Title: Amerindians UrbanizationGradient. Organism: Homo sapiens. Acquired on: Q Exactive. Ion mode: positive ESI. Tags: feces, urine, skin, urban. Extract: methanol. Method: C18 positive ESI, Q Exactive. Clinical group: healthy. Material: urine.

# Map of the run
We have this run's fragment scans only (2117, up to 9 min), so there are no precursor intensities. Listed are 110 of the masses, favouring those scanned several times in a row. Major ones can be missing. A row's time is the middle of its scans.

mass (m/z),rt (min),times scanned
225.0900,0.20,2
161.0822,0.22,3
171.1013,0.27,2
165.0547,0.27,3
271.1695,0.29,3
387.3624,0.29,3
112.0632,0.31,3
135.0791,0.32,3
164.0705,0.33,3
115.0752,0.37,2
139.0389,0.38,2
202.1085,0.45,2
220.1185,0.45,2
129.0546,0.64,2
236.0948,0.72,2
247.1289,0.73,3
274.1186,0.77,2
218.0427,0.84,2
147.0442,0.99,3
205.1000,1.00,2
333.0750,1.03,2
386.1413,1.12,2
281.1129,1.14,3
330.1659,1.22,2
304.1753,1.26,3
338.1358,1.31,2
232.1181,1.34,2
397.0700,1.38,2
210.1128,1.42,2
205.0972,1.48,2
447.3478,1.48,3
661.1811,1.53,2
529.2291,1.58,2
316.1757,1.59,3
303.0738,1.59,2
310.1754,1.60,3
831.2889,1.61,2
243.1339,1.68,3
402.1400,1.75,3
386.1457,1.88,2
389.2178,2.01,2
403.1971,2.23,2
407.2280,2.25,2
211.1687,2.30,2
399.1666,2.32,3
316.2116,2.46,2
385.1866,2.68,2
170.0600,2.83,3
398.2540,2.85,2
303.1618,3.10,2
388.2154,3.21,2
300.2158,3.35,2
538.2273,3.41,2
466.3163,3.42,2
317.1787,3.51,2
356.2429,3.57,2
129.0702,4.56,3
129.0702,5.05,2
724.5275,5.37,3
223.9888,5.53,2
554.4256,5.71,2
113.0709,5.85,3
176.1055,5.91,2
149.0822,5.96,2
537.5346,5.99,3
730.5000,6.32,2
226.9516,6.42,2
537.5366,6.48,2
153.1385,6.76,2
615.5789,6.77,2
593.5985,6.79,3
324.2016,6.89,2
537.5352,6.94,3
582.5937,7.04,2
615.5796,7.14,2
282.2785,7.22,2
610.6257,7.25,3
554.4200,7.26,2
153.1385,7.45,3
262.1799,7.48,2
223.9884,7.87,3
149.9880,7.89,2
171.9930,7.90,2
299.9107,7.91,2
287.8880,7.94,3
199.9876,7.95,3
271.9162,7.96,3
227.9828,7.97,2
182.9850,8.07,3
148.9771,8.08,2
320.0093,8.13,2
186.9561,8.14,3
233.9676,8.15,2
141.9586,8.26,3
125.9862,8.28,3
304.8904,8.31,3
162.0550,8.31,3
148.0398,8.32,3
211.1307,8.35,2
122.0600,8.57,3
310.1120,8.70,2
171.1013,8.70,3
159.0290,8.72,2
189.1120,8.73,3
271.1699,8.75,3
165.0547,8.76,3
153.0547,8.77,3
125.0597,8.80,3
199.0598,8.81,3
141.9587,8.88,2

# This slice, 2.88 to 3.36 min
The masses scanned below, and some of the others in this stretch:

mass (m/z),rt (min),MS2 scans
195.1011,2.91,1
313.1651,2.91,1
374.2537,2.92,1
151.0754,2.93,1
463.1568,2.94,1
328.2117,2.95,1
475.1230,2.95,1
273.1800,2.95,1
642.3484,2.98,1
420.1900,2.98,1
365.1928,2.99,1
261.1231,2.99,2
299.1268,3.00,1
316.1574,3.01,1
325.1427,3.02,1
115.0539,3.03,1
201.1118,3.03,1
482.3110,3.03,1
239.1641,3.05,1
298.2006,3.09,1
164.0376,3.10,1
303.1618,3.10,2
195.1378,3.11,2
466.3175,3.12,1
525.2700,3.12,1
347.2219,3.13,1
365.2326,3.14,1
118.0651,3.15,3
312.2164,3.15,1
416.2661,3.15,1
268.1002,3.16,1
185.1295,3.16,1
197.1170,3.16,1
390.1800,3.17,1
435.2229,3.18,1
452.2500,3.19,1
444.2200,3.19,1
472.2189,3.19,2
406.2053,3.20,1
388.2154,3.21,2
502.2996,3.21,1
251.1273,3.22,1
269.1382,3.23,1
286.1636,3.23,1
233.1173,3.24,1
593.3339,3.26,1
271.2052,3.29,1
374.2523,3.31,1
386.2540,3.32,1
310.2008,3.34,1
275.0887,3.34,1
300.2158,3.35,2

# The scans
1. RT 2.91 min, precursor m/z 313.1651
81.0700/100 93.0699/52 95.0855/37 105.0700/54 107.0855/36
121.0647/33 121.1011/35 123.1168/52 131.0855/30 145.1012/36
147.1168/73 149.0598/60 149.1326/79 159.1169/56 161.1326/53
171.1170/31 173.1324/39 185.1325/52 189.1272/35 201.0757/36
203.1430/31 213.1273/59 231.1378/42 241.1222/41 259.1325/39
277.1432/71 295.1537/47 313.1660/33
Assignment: Likely formula C16H24O6 ([M+H]+, ion C16H25O6+). (p = 0.76).
Peaks:
  313.1660: C16H25O6+ (precursor)
  295.1537: C16H23O5+ (H2O lost)
  277.1432: C16H21O4+ (2 H2O lost)
  259.1325: C16H19O3+ (3 H2O lost)
  241.1222: C16H17O2+
  231.1378: C15H19O2+
  213.1273: C15H17O+
  203.1430: C14H19O+ (C2H6O5 lost)
  201.0757: C9H13O5+ (C7H12O lost)
  189.1272: C13H17O+ (C3H8O5 lost)
  185.1325: C14H17+
  173.1324: C13H17+ (C3H8O6 lost)
  171.1170: C13H15+
  161.1326: C12H17+ (C4H8O6 lost)
  159.1169: C12H15+ (C4H10O6 lost)
  149.1326: C11H17+ (C5H8O6 lost)
  149.0598: C9H9O2+ (C7H16O4 lost)
  147.1168: C11H15+ (C5H10O6 lost)
  145.1012: C11H13+ (C5H12O6 lost)
  131.0855: C10H11+ (C6H14O6 lost)
  123.1168: C9H15+ (C7H10O6 lost)
  121.1011: C9H13+ (C7H12O6 lost)
  121.0647: C8H9O+ (C8H16O5 lost)
  107.0855: C8H11+
  105.0700: C8H9+
  95.0855: C7H11+
  93.0699: C7H9+
  81.0700: C6H9+

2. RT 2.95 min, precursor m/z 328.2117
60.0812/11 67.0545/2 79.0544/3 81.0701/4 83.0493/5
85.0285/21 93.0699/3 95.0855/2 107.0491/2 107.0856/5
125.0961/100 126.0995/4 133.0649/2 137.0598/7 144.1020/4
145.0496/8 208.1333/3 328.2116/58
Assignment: Tentative composition C17H30NO5+. (p = 0.66).
Peaks:
  328.2116: C17H30NO5+ (precursor)
  145.0496: C6H9O4+ (C11H21NO lost)
  137.0598: C8H9O2+ (C9H21NO3 lost)
  125.0961: C8H13O+
  107.0856: C8H11+
  85.0285: C4H5O2+
  83.0493: C5H7O+
  60.0812: C3H10N+

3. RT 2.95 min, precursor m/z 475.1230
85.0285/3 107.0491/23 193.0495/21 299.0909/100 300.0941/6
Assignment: Likely formula C23H22O11 ([M+H]+, ion C23H23O11+). (p = 0.73).
Peaks:
  299.0909: C17H15O5+ (C6H8O6 lost)
  193.0495: C10H9O4+
  107.0491: C7H7O+

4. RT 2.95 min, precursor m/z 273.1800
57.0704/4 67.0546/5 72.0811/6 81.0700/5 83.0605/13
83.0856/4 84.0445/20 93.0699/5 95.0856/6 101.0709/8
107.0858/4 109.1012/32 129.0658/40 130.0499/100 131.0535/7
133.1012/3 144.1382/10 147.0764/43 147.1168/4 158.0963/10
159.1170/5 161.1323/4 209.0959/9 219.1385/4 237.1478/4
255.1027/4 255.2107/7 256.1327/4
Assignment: Tentatively N-octanoylglutamine, CCCCCCCC(=O)NC(CCC(N)=O)C(=O)O (C13H24N2O4, [M+H]+). (p = 0.62). Class: Carboxylic acids and derivatives.
Possible structures for C13H24N2O4 [M+H]+ (probability):
  N-octanoylglutamine, CCCCCCCC(=O)NC(CCC(N)=O)C(=O)O (62%)
  something else (38%)
Peaks:
  159.1170: C12H15+
  158.0963: C11H12N+
  147.1168: C11H15+
  147.0764: C5H11N2O3+ (C8H14O lost)
  144.1382: C8H18NO+ (C5H7NO3 lost)
  130.0499: C5H8NO3+ (C8H17NO lost)
  129.0658: C5H9N2O2+ (C8H16O2 lost)
  109.1012: C8H13+ (C5H12N2O4 lost)
  107.0858: C8H11+ (C5H14N2O4 lost)
  101.0709: C4H9N2O+ (C9H16O3 lost)
  95.0856: C7H11+ (C6H14N2O4 lost)
  93.0699: C7H9+ (C6H16N2O4 lost)
  84.0445: C4H6NO+ (C9H19NO3 lost)
  83.0605: C4H7N2+ (C9H18O4 lost)
  81.0700: C6H9+ (C7H16N2O4 lost)
  72.0811: C4H10N+
  67.0546: C5H7+

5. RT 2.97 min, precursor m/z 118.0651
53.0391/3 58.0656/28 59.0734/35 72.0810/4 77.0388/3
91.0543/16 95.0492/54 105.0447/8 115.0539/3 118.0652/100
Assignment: Composition C8H8N+; not identified further.

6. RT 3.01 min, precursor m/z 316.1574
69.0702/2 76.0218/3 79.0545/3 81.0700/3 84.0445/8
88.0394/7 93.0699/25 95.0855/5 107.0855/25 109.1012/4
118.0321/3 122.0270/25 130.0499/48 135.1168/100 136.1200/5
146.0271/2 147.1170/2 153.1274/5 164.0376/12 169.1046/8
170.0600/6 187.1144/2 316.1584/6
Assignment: Tentative composition C15H26NO4S+. A better scan would help confirm this. (p = 0.63).
Peaks:
  316.1584: C15H26NO4S+ (precursor)
  170.0600: C11H8NO+
  169.1046: C10H17S+ (C5H9NO4 lost)
  164.0376: C5H10NO3S+ (C10H16O lost)
  153.1274: C10H17O+ (C5H9NO3S lost)
  135.1168: C10H15+ (C5H11NO4S lost)
  130.0499: C5H8NO3+ (C10H18OS lost)
  122.0270: C3H8NO2S+ (C12H18O2 lost)
  109.1012: C8H13+
  107.0855: C8H11+
  95.0855: C7H11+
  93.0699: C7H9+
  88.0394: C3H6NO2+
  84.0445: C4H6NO+

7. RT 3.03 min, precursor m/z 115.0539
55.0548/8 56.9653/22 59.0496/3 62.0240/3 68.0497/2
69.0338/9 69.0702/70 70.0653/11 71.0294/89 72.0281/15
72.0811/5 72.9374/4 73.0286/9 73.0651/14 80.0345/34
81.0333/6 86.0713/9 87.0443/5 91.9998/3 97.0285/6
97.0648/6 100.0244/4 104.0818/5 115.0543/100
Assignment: No confident formula. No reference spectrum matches.

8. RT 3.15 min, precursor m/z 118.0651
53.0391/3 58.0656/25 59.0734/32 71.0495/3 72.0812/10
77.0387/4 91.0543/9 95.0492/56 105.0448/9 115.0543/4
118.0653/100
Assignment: Composition C8H8N+; not identified further.

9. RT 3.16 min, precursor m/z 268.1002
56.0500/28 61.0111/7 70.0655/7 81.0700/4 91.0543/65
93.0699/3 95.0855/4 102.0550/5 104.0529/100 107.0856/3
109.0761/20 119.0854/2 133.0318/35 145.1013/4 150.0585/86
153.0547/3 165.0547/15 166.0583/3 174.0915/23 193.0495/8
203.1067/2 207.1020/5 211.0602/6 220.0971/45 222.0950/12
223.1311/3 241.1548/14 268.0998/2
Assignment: C13H17NO3S, [M+H]+: c1ccccc1CC(=O)NC(CCSC)C(=O)O or an isomer (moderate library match).
Peaks:
  268.0998: C13H18NO3S+ (precursor)
  222.0950: C12H16NOS+ (CH2O2 lost)
  220.0971: C12H14NO3+ (CH4S lost)
  174.0915: C11H12NO+ (C2H6O2S lost)
  150.0585: C5H12NO2S+ (C8H6O lost)
  133.0318: C5H9O2S+ (C8H9NO lost)
  104.0529: C4H10NS+ (C9H8O3 lost)
  102.0550: C4H8NO2+ (C9H10OS lost)
  91.0543: C7H7+ (C6H11NO3S lost)
  61.0111: C2H5S+
  56.0500: C3H6N+

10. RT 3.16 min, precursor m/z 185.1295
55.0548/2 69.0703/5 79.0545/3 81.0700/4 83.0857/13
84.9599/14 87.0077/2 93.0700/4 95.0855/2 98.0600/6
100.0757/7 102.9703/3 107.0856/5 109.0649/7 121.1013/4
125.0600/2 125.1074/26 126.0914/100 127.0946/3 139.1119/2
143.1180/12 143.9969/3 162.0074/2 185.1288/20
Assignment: Likely formula C9H16N2O2 ([M+H]+, ion C9H17N2O2+). (p = 0.80).
Possible structures for C9H16N2O2 [M+H]+ (probability):
  N-[3-(2-oxopyrrolidin-1-yl)propyl]acetamide, CC(=O)NCCCN1CCCC1=O (35%)
  something else (65%)
Peaks:
  185.1288: C9H17N2O2+ (precursor)
  143.1180: C7H15N2O+ (C2H2O lost)
  126.0914: C7H12NO+ (C2H5NO lost)
  125.1074: C7H13N2+ (C2H4O2 lost)
  109.0649: C7H9O+ (C2H8N2O lost)
  107.0856: C8H11+ (CH6N2O2 lost)
  100.0757: C5H10NO+ (C4H7NO lost)
  98.0600: C5H8NO+ (C4H9NO lost)
  83.0857: C6H11+ (C3H6N2O2 lost)
  69.0703: C5H9+ (C4H8N2O2 lost)

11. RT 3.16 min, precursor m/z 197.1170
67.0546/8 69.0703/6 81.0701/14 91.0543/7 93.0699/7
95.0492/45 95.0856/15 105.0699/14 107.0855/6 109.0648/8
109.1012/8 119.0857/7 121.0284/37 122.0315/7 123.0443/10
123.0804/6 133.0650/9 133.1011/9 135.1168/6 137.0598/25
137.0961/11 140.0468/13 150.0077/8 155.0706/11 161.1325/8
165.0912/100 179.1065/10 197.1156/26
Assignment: Composition C11H17O3+; not identified further. (p = 1.00).
Peaks:
  197.1156: C11H17O3+ (precursor)
  179.1065: C11H15O2+ (H2O lost)
  165.0912: C10H13O2+ (CH4O lost)
  155.0706: C8H11O3+ (C3H6 lost)
  140.0468: C7H8O3+•
  137.0961: C9H13O+ (C2H4O2 lost)
  137.0598: C8H9O2+ (C3H8O lost)
  135.1168: C10H15+ (CH2O3 lost)
  133.1011: C10H13+ (CH2O2 + H2O lost)
  133.0650: C9H9O+
  123.0804: C8H11O+ (C3H6O2 lost)
  123.0443: C7H7O2+ (C4H10O lost)
  119.0857: C9H11+ (C2H6O3 lost)
  109.1012: C8H13+ (C3H4O3 lost)
  109.0648: C7H9O+ (C4H8O2 lost)
  107.0855: C8H11+ (C3H6O3 lost)
  105.0699: C8H9+ (C3H8O3 lost)
  95.0856: C7H11+ (C4H6O3 lost)
  95.0492: C6H7O+ (C5H10O2 lost)
  93.0699: C7H9+ (C4H8O3 lost)
  91.0543: C7H7+ (C4H10O3 lost)
  81.0701: C6H9+ (C5H8O3 lost)
  69.0703: C5H9+ (C6H8O3 lost)
  67.0546: C5H7+ (C6H10O3 lost)

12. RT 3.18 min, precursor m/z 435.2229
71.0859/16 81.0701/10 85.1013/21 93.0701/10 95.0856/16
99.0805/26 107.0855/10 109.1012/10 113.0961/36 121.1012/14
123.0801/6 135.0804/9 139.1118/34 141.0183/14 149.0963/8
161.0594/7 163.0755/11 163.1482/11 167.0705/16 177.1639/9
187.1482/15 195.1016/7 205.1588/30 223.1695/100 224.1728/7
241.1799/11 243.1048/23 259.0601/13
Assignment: Likely formula C20H34O10 ([M+H]+, ion C20H35O10+). (p = 0.90). Class: Fatty Acyls.
Peaks:
  241.1799: C14H25O3+ (C6H10O7 lost)
  223.1695: C14H23O2+
  205.1588: C14H21O+
  195.1016: C11H15O3+
  187.1482: C14H19+
  177.1639: C13H21+
  167.0705: C9H11O3+
  163.1482: C12H19+
  163.0755: C10H11O2+
  161.0594: C10H9O2+
  149.0963: C10H13O+
  141.0183: C6H5O4+
  139.1118: C9H15O+
  135.0804: C9H11O+
  123.0801: C8H11O+
  121.1012: C9H13+
  113.0961: C7H13O+
  109.1012: C8H13+
  107.0855: C8H11+
  99.0805: C6H11O+
  95.0856: C7H11+
  93.0701: C7H9+
  85.1013: C6H13+
  81.0701: C6H9+
  71.0859: C5H11+

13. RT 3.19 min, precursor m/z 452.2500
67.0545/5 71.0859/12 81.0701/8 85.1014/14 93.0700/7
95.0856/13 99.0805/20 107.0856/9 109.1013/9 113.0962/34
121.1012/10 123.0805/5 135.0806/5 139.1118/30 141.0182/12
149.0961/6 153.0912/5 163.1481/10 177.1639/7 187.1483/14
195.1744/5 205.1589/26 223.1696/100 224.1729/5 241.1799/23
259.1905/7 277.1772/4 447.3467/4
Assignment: Elutes with scan 12, and together they fit one molecule, C20H34O10, as [M+H]+ there and [M+NH4]+ here. So this ion is probably C20H38NO10+.
Peaks:
  259.1905: C14H27O4+ (C6H11NO6 lost)
  241.1799: C14H25O3+
  223.1696: C14H23O2+
  205.1589: C14H21O+
  195.1744: C13H23O+
  187.1483: C14H19+
  177.1639: C13H21+
  163.1481: C12H19+
  153.0912: C9H13O2+
  149.0961: C10H13O+
  141.0182: C6H5O4+
  139.1118: C9H15O+
  135.0806: C9H11O+
  123.0805: C8H11O+
  121.1012: C9H13+
  113.0962: C7H13O+
  109.1013: C8H13+
  107.0856: C8H11+
  99.0805: C6H11O+
  95.0856: C7H11+
  93.0700: C7H9+
  85.1014: C6H13+
  81.0701: C6H9+
  71.0859: C5H11+
  67.0545: C5H7+

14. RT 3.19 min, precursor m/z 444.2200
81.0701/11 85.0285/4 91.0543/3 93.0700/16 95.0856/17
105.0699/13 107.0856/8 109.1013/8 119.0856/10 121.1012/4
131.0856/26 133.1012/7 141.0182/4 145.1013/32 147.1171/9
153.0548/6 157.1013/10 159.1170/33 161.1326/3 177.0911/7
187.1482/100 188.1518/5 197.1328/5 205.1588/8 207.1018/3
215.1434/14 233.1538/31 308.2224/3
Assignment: Likely formula C21H30O9 ([M+NH4]+, ion C21H34NO9+). (p = 0.99).
Peaks:
  233.1538: C15H21O2+
  215.1434: C15H19O+
  205.1588: C14H21O+
  197.1328: C15H17+
  187.1482: C14H19+
  177.0911: C11H13O2+
  159.1170: C12H15+
  157.1013: C12H13+
  153.0548: C8H9O3+
  147.1171: C11H15+
  145.1013: C11H13+
  141.0182: C6H5O4+
  133.1012: C10H13+
  131.0856: C10H11+
  119.0856: C9H11+
  109.1013: C8H13+
  107.0856: C8H11+
  105.0699: C8H9+
  95.0856: C7H11+
  93.0700: C7H9+
  85.0285: C4H5O2+
  81.0701: C6H9+

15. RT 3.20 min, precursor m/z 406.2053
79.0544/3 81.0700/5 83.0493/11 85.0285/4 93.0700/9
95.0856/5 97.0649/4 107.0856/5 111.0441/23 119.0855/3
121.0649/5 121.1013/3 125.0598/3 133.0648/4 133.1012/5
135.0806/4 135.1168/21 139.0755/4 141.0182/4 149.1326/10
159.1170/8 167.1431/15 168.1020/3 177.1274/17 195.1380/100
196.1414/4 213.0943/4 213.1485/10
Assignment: Likely formula C18H28O9 ([M+NH4]+, ion C18H32NO9+). (p = 0.98).
Peaks:
  213.1485: C12H21O3+ (C6H11NO6 lost)
  195.1380: C12H19O2+
  177.1274: C12H17O+
  167.1431: C11H19O+
  159.1170: C12H15+
  149.1326: C11H17+
  139.0755: C8H11O2+
  135.1168: C10H15+
  133.1012: C10H13+
  121.0649: C8H9O+
  111.0441: C6H7O2+
  107.0856: C8H11+
  97.0649: C6H9O+
  95.0856: C7H11+
  93.0700: C7H9+
  83.0493: C5H7O+
  81.0700: C6H9+

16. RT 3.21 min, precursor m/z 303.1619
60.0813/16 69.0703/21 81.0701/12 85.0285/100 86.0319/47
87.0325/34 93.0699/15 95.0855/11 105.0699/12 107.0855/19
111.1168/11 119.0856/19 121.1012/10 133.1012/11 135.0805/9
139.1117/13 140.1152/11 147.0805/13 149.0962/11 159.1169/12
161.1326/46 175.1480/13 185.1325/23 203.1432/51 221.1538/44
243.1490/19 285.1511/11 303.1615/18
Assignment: Neutral losses: H2O to 285.1511. Low-mass fragments fit 161.1326 C12H17+, 159.1169 C12H15+, 133.1012 C10H13+, 121.1012 C9H13+, 119.0856 C9H11+, 111.1168 C8H15+, 107.0855 C8H11+, 105.0699 C8H9+, 95.0855 C7H11+, 93.0699 C7H9+, 85.0285 C4H5O2+, 81.0701 C6H9+, 69.0703 C5H9+, 60.0813 C3H10N+. No confident formula. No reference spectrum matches.

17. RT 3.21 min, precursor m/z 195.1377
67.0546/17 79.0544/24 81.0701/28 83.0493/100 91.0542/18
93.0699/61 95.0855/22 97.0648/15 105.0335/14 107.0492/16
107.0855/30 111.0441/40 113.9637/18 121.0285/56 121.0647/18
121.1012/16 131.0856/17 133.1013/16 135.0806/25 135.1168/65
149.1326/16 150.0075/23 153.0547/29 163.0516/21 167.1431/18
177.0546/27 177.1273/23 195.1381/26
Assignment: Composition C12H19O2+; not identified further. (p = 1.00).
Peaks:
  195.1381: C12H19O2+ (precursor)
  177.1273: C12H17O+ (H2O lost)
  167.1431: C11H19O+ (CO lost)
  149.1326: C11H17+ (CH2O2 lost)
  135.1168: C10H15+ (C2H4O2 lost)
  135.0806: C9H11O+ (C3H8O lost)
  133.1013: C10H13+ (C2H6O2 lost)
  131.0856: C10H11+
  121.1012: C9H13+ (C3H6O2 lost)
  121.0647: C8H9O+ (C4H10O lost)
  111.0441: C6H7O2+ (C6H12 lost)
  107.0855: C8H11+ (C4H8O2 lost)
  107.0492: C7H7O+ (C5H12O lost)
  105.0335: C7H5O+
  97.0648: C6H9O+ (C6H10O lost)
  95.0855: C7H11+ (C5H8O2 lost)
  93.0699: C7H9+ (C5H10O2 lost)
  91.0542: C7H7+ (C5H12O2 lost)
  83.0493: C5H7O+ (C7H12O lost)
  81.0701: C6H9+ (C6H10O2 lost)
  79.0544: C6H7+ (C6H12O2 lost)
  67.0546: C5H7+ (C7H12O2 lost)

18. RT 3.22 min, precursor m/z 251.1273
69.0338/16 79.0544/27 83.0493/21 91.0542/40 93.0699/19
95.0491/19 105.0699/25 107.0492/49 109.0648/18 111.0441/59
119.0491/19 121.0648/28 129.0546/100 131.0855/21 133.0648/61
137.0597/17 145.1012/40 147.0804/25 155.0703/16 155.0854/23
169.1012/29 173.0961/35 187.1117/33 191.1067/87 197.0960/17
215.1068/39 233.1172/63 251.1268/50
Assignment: Composition C14H19O4+; not identified further. (p = 0.99).
Peaks:
  251.1268: C14H19O4+ (precursor)
  233.1172: C14H17O3+ (H2O lost)
  215.1068: C14H15O2+ (2 H2O lost)
  197.0960: C14H13O+ (3 H2O lost)
  191.1067: C12H15O2+ (C2H4O2 lost)
  187.1117: C13H15O+ (CH2O2 + H2O lost)
  173.0961: C12H13O+ (C2H6O3 lost)
  169.1012: C13H13+
  155.0854: C12H11+
  155.0703: C8H11O3+ (C6H8O lost)
  147.0804: C10H11O+ (C4H8O3 lost)
  145.1012: C11H13+ (C3H6O4 lost)
  137.0597: C8H9O2+ (C6H10O2 lost)
  133.0648: C9H9O+ (C5H10O3 lost)
  131.0855: C10H11+ (C4H8O4 lost)
  129.0546: C6H9O3+ (C8H10O lost)
  121.0648: C8H9O+ (C6H10O3 lost)
  119.0491: C8H7O+ (C6H12O3 lost)
  111.0441: C6H7O2+ (C8H12O2 lost)
  109.0648: C7H9O+ (C7H10O3 lost)
  107.0492: C7H7O+ (C7H12O3 lost)
  105.0699: C8H9+ (C6H10O4 lost)
  95.0491: C6H7O+ (C8H12O3 lost)
  93.0699: C7H9+ (C7H10O4 lost)
  91.0542: C7H7+ (C7H12O4 lost)
  83.0493: C5H7O+ (C9H12O3 lost)
  79.0544: C6H7+ (C8H12O4 lost)
  69.0338: C4H5O+ (C10H14O3 lost)

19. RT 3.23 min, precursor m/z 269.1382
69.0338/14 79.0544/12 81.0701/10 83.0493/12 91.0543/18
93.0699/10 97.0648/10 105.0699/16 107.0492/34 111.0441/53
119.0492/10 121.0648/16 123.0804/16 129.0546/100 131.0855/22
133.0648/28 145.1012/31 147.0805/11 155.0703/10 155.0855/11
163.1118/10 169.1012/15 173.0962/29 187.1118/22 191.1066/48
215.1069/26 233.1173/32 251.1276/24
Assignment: Likely formula C14H20O5 ([M+H]+, ion C14H21O5+). (p = 0.81).
Peaks:
  251.1276: C14H19O4+ (H2O lost)
  233.1173: C14H17O3+ (2 H2O lost)
  215.1069: C14H15O2+ (3 H2O lost)
  191.1066: C12H15O2+ (C2H6O3 lost)
  187.1118: C13H15O+
  173.0962: C12H13O+
  169.1012: C13H13+
  163.1118: C11H15O+ (C3H6O4 lost)
  155.0855: C12H11+
  155.0703: C8H11O3+ (C6H10O2 lost)
  147.0805: C10H11O+ (C4H10O4 lost)
  145.1012: C11H13+ (C3H8O5 lost)
  133.0648: C9H9O+ (C5H12O4 lost)
  131.0855: C10H11+ (C4H10O5 lost)
  129.0546: C6H9O3+ (C8H12O2 lost)
  123.0804: C8H11O+ (C6H10O4 lost)
  121.0648: C8H9O+ (C6H12O4 lost)
  119.0492: C8H7O+ (C6H14O4 lost)
  111.0441: C6H7O2+ (C8H14O3 lost)
  107.0492: C7H7O+ (C7H14O4 lost)
  105.0699: C8H9+ (C6H12O5 lost)
  97.0648: C6H9O+ (C8H12O4 lost)
  93.0699: C7H9+ (C7H12O5 lost)
  91.0543: C7H7+ (C7H14O5 lost)
  83.0493: C5H7O+ (C9H14O4 lost)
  81.0701: C6H9+ (C8H12O5 lost)
  79.0544: C6H7+ (C8H14O5 lost)
  69.0338: C4H5O+

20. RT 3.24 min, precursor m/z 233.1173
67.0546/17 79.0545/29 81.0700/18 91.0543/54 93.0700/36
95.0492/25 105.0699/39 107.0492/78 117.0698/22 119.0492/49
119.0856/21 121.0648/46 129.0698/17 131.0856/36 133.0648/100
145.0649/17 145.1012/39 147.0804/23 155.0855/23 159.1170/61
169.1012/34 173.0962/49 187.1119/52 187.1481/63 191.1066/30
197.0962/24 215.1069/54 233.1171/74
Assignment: Comes out with scan 19, and the two masses fit one molecule, C14H20O5, as [M+H]+ there and [M+H-2H2O]+ here. That would make the ion C14H17O3+.
Peaks:
  233.1171: C14H17O3+ (precursor)
  215.1069: C14H15O2+ (H2O lost)
  197.0962: C14H13O+ (2 H2O lost)
  191.1066: C12H15O2+ (C2H2O lost)
  187.1119: C13H15O+ (CH2O2 lost)
  173.0962: C12H13O+ (C2H4O2 lost)
  169.1012: C13H13+ (CH2O2 + H2O lost)
  159.1170: C12H15+ (C2H2O3 lost)
  155.0855: C12H11+ (C2H6O3 lost)
  147.0804: C10H11O+ (C4H6O2 lost)
  145.1012: C11H13+ (C3H4O3 lost)
  145.0649: C10H9O+ (C4H8O2 lost)
  133.0648: C9H9O+ (C5H8O2 lost)
  131.0856: C10H11+ (C4H6O3 lost)
  129.0698: C10H9+ (C4H8O3 lost)
  121.0648: C8H9O+ (C6H8O2 lost)
  119.0856: C9H11+ (C5H6O3 lost)
  119.0492: C8H7O+ (C6H10O2 lost)
  117.0698: C9H9+ (C5H8O3 lost)
  107.0492: C7H7O+ (C7H10O2 lost)
  105.0699: C8H9+ (C6H8O3 lost)
  95.0492: C6H7O+ (C8H10O2 lost)
  93.0700: C7H9+ (C7H8O3 lost)
  91.0543: C7H7+ (C7H10O3 lost)
  81.0700: C6H9+ (C8H8O3 lost)
  79.0545: C6H7+ (C8H10O3 lost)
  67.0546: C5H7+ (C9H10O3 lost)

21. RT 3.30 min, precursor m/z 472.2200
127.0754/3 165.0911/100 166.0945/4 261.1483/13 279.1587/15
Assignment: Likely alpha-CEHC glucuronide, Cc1c(C)c2c(c(C)c1OC1OC(C(=O)O)C(O)C(O)C1O)CCC(C)(CCC(=O)O)O2 or a close isomer (C22H30O10, [M+NH4]+). (p = 0.86).
Possible structures for C22H30O10 [M+NH4]+ (probability):
  alpha-CEHC glucuronide, Cc1c(C)c2c(c(C)c1OC1OC(C(=O)O)C(O)C(O)C1O)CCC(C)(CCC(=O)O)O2 (36%)
  something else (64%)
Peaks:
  279.1587: C16H23O4+ (C6H11NO6 lost)
  261.1483: C16H21O3+
  165.0911: C10H13O2+

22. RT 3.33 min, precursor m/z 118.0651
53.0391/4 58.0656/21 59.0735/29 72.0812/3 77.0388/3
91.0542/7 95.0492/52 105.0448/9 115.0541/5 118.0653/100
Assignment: Composition C8H8N+; not identified further.

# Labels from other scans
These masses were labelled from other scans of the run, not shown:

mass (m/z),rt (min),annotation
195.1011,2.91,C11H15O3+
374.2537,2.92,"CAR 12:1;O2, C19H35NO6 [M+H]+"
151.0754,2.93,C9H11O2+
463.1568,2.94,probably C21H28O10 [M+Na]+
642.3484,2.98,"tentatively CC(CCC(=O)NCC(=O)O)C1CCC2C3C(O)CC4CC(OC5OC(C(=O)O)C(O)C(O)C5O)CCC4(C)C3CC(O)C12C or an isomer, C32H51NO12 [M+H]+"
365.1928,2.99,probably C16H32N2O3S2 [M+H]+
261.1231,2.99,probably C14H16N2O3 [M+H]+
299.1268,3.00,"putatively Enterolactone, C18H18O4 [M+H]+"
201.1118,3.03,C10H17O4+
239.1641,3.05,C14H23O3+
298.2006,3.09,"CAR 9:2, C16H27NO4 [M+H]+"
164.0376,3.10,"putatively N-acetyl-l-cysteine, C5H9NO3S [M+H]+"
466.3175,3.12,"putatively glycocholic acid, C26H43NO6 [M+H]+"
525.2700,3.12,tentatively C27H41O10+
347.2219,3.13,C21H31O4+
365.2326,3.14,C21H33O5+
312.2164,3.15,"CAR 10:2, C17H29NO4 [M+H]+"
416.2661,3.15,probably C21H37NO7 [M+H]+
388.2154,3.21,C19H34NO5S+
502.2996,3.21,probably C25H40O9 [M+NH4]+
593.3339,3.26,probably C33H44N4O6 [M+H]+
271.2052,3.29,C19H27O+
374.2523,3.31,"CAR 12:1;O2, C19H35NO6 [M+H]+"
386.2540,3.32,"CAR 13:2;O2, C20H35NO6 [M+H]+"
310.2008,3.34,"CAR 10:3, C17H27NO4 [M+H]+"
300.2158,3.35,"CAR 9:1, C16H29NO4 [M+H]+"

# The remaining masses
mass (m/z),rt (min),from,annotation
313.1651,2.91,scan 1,probably C16H24O6 [M+H]+
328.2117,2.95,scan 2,tentatively C17H30NO5+
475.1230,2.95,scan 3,probably C23H22O11 [M+H]+
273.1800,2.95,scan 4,"tentatively N-octanoylglutamine, C13H24N2O4 [M+H]+"
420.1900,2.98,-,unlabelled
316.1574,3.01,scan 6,tentatively C15H26NO4S+
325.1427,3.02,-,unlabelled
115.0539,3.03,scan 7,unlabelled
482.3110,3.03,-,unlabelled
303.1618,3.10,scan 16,unlabelled
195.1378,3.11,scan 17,C12H19O2+
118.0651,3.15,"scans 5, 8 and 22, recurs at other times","probably C8H8N+ (perhaps background, or a peak's tail)"
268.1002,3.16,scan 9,"tentatively CSCCC(NC(=O)Cc1ccccc1)C(=O)O or an isomer, C13H17NO3S [M+H]+"
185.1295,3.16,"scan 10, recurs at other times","probably C9H16N2O2 [M+H]+ (perhaps background, or a peak's tail)"
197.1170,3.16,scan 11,C11H17O3+
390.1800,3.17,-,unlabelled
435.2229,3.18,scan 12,probably C20H34O10 [M+H]+
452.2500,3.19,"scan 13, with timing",probably [M+NH4]+ of the molecule that gives 435.2229 (C20H34O10)
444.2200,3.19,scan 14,probably C21H30O9 [M+NH4]+
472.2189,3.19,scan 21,"likely alpha-CEHC glucuronide or an isomer, C22H30O10 [M+NH4]+"
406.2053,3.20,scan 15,probably C18H28O9 [M+NH4]+
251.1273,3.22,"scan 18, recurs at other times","C14H19O4+ (perhaps background, or a peak's tail)"
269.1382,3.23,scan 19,probably C14H20O5 [M+H]+
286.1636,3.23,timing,probably [M+NH4]+ of the molecule that gives 269.1382 (C14H20O5)
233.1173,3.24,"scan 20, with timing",probably [M+H-2H2O]+ of the molecule that gives 269.1382 (C14H20O5)
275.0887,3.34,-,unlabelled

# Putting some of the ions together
- At 3.18 min, 2 masses probably come from one molecule, C20H34O10: 435.2229 [M+H]+ and 452.2500 [M+NH4]+.
- At 3.23 min, 3 masses probably come from one molecule, C14H20O5: 269.1382 [M+H]+, 286.1636 [M+NH4]+ and 233.1173 [M+H-2H2O]+.